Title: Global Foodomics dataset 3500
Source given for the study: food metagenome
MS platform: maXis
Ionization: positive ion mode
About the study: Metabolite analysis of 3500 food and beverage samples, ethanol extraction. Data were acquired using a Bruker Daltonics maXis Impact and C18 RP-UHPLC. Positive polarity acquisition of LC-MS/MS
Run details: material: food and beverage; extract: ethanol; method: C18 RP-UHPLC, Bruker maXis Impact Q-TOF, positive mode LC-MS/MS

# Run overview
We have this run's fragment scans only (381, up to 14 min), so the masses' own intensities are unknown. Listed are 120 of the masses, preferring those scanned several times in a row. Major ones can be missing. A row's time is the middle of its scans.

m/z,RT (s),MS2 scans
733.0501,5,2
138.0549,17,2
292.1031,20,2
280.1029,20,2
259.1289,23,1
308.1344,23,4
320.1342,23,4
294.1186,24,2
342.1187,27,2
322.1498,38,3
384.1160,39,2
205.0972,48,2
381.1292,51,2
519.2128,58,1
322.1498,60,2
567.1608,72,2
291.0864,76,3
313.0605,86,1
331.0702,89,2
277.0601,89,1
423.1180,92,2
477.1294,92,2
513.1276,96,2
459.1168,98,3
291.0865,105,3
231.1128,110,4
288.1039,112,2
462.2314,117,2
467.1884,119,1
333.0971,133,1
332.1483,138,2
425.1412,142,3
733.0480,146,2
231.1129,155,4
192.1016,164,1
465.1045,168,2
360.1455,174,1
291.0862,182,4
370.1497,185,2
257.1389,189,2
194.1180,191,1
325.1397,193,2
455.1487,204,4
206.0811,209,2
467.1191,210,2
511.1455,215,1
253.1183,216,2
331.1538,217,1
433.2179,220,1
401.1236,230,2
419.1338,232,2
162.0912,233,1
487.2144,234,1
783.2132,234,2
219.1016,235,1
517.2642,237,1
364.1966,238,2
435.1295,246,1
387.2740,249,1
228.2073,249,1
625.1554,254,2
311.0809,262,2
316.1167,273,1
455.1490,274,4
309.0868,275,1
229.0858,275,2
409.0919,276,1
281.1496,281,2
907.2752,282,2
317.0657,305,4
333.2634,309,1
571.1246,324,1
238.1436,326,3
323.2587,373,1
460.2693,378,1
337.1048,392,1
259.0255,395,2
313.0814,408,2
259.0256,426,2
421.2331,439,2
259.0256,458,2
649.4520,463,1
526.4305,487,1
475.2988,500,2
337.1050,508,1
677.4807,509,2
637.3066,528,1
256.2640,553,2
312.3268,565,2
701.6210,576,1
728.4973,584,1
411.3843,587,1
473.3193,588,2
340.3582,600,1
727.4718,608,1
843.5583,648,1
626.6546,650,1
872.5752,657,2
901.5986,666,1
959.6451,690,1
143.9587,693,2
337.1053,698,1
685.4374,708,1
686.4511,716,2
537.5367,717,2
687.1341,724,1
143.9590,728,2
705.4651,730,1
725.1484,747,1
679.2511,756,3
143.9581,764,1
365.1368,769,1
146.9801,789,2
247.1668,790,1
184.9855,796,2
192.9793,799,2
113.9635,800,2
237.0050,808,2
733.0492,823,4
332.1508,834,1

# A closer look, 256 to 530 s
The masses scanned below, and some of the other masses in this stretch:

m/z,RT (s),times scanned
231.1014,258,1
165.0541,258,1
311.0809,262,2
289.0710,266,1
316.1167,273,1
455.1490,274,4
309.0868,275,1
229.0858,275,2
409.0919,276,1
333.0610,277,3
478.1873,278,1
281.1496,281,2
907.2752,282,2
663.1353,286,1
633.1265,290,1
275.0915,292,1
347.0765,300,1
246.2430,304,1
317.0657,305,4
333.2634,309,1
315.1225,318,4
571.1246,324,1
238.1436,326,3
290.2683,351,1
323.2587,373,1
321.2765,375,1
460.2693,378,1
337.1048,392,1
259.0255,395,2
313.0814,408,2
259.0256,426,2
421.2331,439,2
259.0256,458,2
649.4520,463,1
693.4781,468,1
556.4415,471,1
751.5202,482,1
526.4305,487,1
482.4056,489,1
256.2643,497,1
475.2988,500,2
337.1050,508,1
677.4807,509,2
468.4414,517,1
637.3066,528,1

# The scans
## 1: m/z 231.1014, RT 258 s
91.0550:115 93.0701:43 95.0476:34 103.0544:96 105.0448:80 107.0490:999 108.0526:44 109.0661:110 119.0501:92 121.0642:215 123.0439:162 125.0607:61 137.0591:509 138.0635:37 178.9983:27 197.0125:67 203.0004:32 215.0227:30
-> Dihydroresveratrol, Oc1ccc(CCc2cc(O)cc(O)c2)cc1; C14H14O3, [M+H]+. No standard was run. Estimated probability 0.94.
Possible structures for C14H14O3 [M+H]+ (probability):
- Dihydroresveratrol, Oc1ccc(CCc2cc(O)cc(O)c2)cc1, p=0.94
- other, p=0.06

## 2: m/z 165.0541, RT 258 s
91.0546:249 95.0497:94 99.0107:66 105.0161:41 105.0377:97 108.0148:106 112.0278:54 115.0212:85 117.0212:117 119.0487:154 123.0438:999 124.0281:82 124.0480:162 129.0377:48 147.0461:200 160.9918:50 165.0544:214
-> Composition C9H9O3+; not identified further. Estimated probability 1.00.

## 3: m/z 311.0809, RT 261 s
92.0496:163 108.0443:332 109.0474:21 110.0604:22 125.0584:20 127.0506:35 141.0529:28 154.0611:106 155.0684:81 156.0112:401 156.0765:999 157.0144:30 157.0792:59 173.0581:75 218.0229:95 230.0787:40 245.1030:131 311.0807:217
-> Likely Sulfadimethoxine, COc1cc(NS(=O)(=O)c2ccc(N)cc2)nc(OC)n1 (C12H14N4O4S, [M+H]+). Estimated probability 0.79.
Possible structures for C12H14N4O4S [M+H]+ (probability):
- Sulfadimethoxine, COc1cc(NS(=O)(=O)c2ccc(N)cc2)nc(OC)n1, p=0.79
- sulphamoprine, COc1cc(OC)nc(NS(=O)(=O)c2ccc(N)cc2)n1, p=0.09
- Sulfadoxine, COc1ncnc(NS(=O)(=O)c2ccc(N)cc2)c1OC, p=0.05
- other, p=0.07

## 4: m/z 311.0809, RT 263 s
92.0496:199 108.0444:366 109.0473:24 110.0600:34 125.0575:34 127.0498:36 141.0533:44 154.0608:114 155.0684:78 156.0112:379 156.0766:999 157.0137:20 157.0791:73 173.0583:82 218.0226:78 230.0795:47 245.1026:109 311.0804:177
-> Likely Sulfadimethoxine, COc1cc(NS(=O)(=O)c2ccc(N)cc2)nc(OC)n1 (C12H14N4O4S, [M+H]+). Estimated probability 0.79. Likely class: Benzene and substituted derivatives.
Possible structures for C12H14N4O4S [M+H]+ (probability):
- Sulfadimethoxine, COc1cc(NS(=O)(=O)c2ccc(N)cc2)nc(OC)n1, p=0.79
- sulphamoprine, COc1cc(OC)nc(NS(=O)(=O)c2ccc(N)cc2)n1, p=0.09
- Sulfadoxine, COc1ncnc(NS(=O)(=O)c2ccc(N)cc2)c1OC, p=0.05
- other, p=0.07

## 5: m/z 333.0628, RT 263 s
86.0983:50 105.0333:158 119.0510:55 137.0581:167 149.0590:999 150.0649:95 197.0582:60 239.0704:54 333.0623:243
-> Likely Sulfadimethoxine, COc1cc(NS(=O)(=O)c2ccc(N)cc2)nc(OC)n1 (C12H14N4O4S, [M+Na]+). Estimated probability 0.74. Likely class: Benzene and substituted derivatives. Another ion of the same compound would help confirm this.

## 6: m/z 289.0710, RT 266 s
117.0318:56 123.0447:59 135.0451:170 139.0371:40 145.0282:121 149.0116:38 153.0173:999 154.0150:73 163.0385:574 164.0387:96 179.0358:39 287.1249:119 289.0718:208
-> Level 2: Eriodictyol | C15H12O6 | [M+H]+ | O=C1CC(c2ccc(O)c(O)c2)Oc2cc(O)cc(O)c21 The isomer O=C1c2cc(O)cc(O)c2OCC1c1ccc(O)c(O)c1 fits about as well.

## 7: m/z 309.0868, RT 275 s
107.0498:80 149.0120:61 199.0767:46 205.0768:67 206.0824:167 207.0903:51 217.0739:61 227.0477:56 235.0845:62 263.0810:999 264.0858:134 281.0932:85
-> Likely Flazin, O=C(O)c1cc2c([nH]c3ccccc32)c(-c2ccc(CO)o2)n1 (C17H12N2O4, [M+H]+). Estimated probability 0.80. Likely class: Harmala alkaloids.
Possible structures for C17H12N2O4 [M+H]+ (probability):
- Flazin, O=C(O)c1cc2c([nH]c3ccccc32)c(-c2ccc(CO)o2)n1, p=0.80
- other, p=0.20

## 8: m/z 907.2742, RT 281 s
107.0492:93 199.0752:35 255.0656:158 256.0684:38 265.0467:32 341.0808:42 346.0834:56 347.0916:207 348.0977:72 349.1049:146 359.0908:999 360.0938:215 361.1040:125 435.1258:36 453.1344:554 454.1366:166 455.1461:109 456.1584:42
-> C56H43O12+; most likely C56H42O12 as [M+H]+. No structure assigned. Estimated probability 0.97.
Possible structures for C56H42O12 [M+H]+ (probability):
- Hopeaphenol, Oc1ccc(C2Oc3cc(O)cc4c3C2c2cc(O)cc(O)c2C(c2ccc(O)cc2)C4C2c3cc(O)cc4c3C(c3cc(O)cc(O)c3C2c2ccc(O)cc2)C(c2ccc(O)cc2)O4)cc1, p=0.23
- Oc1ccc(C2Oc3cc(O)cc(C=Cc4ccc(OC5c6cc(O)cc7c6C(c6cc(O)cc(O)c6C5c5ccc(O)cc5)C(c5ccc(O)cc5)O7)cc4)c3C2c2cc(O)cc(O)c2)cc1, p=0.11
- Oc1ccc(C2Oc3cc(O)cc4c3C2c2cc(O)cc(O)c2C(c2ccc(O)cc2)C4c2cc(C=C3c4cc(O)cc(O)c4C(c4cc(O)cc(O)c4)C3c3ccc(O)cc3)ccc2O)cc1, p=0.05
- Oc1ccc(C2Oc3cc(O)c4c5c3C2c2cc(O)cc(O)c2C(c2ccc(O)cc2)C5c2c(O)cc(O)c3c2C(C4c2ccc(O)cc2)C(c2cc(O)cc(O)c2)C3c2ccc(O)cc2)cc1, p=0.05
- Oc1ccc(C2Oc3cc(O)cc4c3C2c2cc(O)cc(O)c2C(c2ccc(O)cc2)C4c2cc(C3c4c(O)cc(O)cc4C4c5c(O)cc(O)cc5C3C4c3ccc(O)cc3)ccc2O)cc1, p=0.05
- other, p=0.51

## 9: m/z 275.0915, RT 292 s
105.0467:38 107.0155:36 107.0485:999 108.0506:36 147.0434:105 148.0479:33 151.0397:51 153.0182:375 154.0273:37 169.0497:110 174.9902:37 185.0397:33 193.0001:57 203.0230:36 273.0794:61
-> [M+H]+ of C15H14O5; probably phloretin, O=C(CCc1ccc(O)cc1)c1c(O)cc(O)cc1O or a near isomer. Estimated probability 0.74.
Possible structures for C15H14O5 [M+H]+ (probability):
- phloretin, O=C(CCc1ccc(O)cc1)c1c(O)cc(O)cc1O, p=0.43
- other, p=0.57

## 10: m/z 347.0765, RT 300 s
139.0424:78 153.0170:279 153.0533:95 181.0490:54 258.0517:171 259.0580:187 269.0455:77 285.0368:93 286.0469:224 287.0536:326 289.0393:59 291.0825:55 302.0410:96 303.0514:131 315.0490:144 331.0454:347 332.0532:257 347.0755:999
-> Syringetin, COc1cc(-c2oc3cc(O)cc(O)c3c(=O)c2O)cc(OC)c1O or a close isomer (C17H14O8, [M+H]+).

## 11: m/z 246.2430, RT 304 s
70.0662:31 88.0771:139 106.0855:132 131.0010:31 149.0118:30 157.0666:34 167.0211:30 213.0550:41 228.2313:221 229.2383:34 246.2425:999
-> Composition C14H32NO2+; not identified further. This scan alone may not settle the call.

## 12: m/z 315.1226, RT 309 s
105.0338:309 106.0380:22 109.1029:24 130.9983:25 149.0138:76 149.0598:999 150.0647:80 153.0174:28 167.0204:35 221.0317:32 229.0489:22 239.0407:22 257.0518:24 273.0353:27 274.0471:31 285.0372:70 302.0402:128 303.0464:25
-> Likely Diethylene glycol dibenzoate, O=C(OCCOCCOC(=O)c1ccccc1)c1ccccc1 (C18H18O5, [M+H]+). This scan alone may not settle the call. Estimated probability 0.77.
Possible structures for C18H18O5 [M+H]+ (probability):
- Diethylene glycol dibenzoate, O=C(OCCOCCOC(=O)c1ccccc1)c1ccccc1, p=0.77
- other, p=0.23

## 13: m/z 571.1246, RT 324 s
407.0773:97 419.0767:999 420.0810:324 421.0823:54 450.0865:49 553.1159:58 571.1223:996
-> Ranked ion formulas (unconfirmed): C19H27N2O18+, score 0.37.

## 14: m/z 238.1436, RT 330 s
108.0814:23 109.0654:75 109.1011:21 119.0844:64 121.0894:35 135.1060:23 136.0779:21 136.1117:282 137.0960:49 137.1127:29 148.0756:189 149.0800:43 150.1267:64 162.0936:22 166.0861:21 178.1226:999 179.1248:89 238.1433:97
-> C13H20NO3+; most likely C13H19NO3 as [M+H]+. No structure assigned. Estimated probability 0.88.

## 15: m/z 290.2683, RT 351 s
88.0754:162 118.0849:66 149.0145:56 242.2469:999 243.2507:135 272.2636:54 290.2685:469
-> C16H36NO3+; most likely C16H35NO3 as [M+H]+. No structure assigned. Estimated probability 0.81.
Possible structures for C16H35NO3 [M+H]+ (probability):
- N,N-bis(2-hydroxyethyl)dodecan-1-amine oxide, CCCCCCCCCCCC[N+]([O-])(CCO)CCO, p=0.46
- other, p=0.54

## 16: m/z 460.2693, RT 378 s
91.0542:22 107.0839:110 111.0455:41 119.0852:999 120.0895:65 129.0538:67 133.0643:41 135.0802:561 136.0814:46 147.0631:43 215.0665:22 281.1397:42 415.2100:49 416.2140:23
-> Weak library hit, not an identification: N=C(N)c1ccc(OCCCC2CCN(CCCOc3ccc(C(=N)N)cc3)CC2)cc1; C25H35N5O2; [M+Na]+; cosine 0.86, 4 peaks. By mass alone: 135.0802 C9H11O+, 119.0852 C9H11+.

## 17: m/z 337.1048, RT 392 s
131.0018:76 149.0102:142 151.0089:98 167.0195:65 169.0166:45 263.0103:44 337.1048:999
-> Composition C18H18NaO5+; not identified further. Another ion of the same compound would help confirm this.

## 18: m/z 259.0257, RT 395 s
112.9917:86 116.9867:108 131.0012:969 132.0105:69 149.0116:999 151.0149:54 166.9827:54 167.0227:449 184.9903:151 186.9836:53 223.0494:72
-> Reads as metal adduct ion. Estimated probability 0.82.

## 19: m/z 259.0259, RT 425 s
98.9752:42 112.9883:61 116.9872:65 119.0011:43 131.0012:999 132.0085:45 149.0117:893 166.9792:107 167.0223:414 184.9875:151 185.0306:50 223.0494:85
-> Reads as metal adduct ion. Estimated probability 0.82.

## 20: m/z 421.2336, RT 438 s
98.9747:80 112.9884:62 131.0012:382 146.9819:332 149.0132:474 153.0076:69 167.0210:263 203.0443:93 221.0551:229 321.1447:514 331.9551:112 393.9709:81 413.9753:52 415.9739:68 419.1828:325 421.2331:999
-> Likely Tri(butoxyethyl)phosphate, CCCCOCCOP(=O)(OCCOCCCC)OCCOCCCC (C18H39O7P, [M+Na]+). Estimated probability 0.89.
Possible structures for C18H39O7P [M+Na]+ (probability):
- Tri(butoxyethyl)phosphate, CCCCOCCOP(=O)(OCCOCCCC)OCCOCCCC, p=0.89
- other, p=0.11

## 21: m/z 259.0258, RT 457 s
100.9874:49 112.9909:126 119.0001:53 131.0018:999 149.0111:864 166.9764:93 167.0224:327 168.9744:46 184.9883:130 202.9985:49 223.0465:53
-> Reads as metal adduct ion. Estimated probability 0.82.

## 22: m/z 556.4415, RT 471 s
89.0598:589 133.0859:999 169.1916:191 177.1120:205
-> [M+NH4]+ of C28H58O9; probably Octaethylene glycol monododecyl ether, CCCCCCCCCCCCOCCOCCOCCOCCOCCOCCOCCOCCO or a near isomer. Estimated probability 0.72.

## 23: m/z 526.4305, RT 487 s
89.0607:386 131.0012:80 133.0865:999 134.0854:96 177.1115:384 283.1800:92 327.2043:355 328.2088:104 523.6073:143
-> Ion formula probably C27H60NO8+. The call may need more than this one scan. Estimated probability 0.54.
Possible structures for C27H56O8 [M+NH4]+ (probability):
- CCCCCCCCCCCCCOCCOCCOCCOCCOCCOCCOCCO, p=0.08
- CC(C)CCCCCCCCCCOCCOCCOCCOCCOCCOCCOCCO, p=0.06
- other, p=0.86

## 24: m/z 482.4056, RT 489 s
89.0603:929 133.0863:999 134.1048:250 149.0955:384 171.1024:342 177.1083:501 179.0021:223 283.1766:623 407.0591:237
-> C25H56NO7+; most likely C25H52O7 as [M+NH4]+. No structure assigned. This scan alone may not settle the call. Estimated probability 0.84.
Possible structures for C25H52O7 [M+NH4]+ (probability):
- CCCCCCCCCCCCCOCCOCCOCCOCCOCCOCCO, p=0.22
- CCCCCCCCCCCC(C)OCCOCCOCCOCCOCCOCCO (in silico), p=0.06
- other, p=0.72

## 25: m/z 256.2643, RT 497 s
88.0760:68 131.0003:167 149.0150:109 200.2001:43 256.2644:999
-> Ion formula probably C16H34NO+. This scan alone may not settle the call.

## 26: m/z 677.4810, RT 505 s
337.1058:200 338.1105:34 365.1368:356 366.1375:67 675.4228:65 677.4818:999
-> Ion formula probably C34H70NaO11+. Another ion of the same compound would help confirm this.

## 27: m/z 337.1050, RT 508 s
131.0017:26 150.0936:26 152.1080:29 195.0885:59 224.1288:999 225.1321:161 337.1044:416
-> Ion formula probably C18H18NaO5+. Another ion of the same compound would help confirm this. Some main peaks are unassigned, so the spectrum may be mixed.

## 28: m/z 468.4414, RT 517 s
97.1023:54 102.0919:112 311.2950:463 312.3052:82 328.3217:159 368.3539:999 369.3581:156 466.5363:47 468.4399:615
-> Composition C29H58NO3+; not identified further.

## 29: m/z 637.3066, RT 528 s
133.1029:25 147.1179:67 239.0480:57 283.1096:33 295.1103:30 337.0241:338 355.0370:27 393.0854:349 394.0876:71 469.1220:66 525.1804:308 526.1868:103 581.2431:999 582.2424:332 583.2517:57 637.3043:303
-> Ion formula probably C33H51O8P2+. Estimated probability 0.58.
Possible structures for C33H50O8P2 [M+H]+ (probability):
- CC(C)(C)c1ccc(OP2(=O)OCC3(CO2)COP(=O)(Oc2ccc(C(C)(C)C)cc2C(C)(C)C)OC3)c(C(C)(C)C)c1, p=0.47
- other, p=0.53

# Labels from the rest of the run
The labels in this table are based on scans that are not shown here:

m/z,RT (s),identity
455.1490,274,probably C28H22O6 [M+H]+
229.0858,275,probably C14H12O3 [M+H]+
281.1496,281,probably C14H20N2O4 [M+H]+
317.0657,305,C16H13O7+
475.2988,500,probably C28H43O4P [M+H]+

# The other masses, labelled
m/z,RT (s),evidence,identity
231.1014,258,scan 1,"Dihydroresveratrol, C14H14O3 [M+H]+"
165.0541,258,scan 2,C9H9O3+
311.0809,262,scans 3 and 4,"likely Sulfadimethoxine, C12H14N4O4S [M+H]+, often an added standard"
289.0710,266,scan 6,"putatively Eriodictyol or an isomer, C15H12O6 [M+H]+"
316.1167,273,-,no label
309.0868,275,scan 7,"likely Flazin, C17H12N2O4 [M+H]+"
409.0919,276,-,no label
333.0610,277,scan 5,"likely Sulfadimethoxine, C12H14N4O4S [M+Na]+, often an added standard"
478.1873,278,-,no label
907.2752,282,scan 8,probably C56H42O12 [M+H]+
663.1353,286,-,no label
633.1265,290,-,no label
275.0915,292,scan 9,"likely phloretin or an isomer, C15H14O5 [M+H]+"
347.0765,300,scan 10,"likely Syringetin or an isomer, C17H14O8 [M+H]+"
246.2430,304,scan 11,probably C14H32NO2+
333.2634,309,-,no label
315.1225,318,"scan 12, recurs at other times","likely Diethylene glycol dibenzoate, C18H18O5 [M+H]+, usually a lab contaminant (perhaps background, or a peak's tail)"
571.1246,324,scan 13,no label
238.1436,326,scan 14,probably C13H19NO3 [M+H]+
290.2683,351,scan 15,probably C16H35NO3 [M+H]+
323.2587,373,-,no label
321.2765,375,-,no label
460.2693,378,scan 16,no label
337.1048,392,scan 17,probably C18H18NaO5+
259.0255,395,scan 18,probably a metal adduct ion
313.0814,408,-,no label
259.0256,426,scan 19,probably a metal adduct ion
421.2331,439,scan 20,"likely Tri(butoxyethyl)phosphate, C18H39O7P [M+Na]+, usually a lab contaminant"
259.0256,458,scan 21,probably a metal adduct ion
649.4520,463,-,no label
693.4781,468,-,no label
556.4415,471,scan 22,"likely Octaethylene glycol monododecyl ether or an isomer, C28H58O9 [M+NH4]+, usually a lab contaminant"
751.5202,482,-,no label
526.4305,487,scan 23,tentatively C27H60NO8+
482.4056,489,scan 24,probably C25H52O7 [M+NH4]+
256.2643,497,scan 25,tentatively C16H34NO+
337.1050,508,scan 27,tentatively C18H18NaO5+ (the spectrum may be mixed)
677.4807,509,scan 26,tentatively C34H70NaO11+
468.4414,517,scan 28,probably C29H58NO3+
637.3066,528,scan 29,tentatively C33H51O8P2+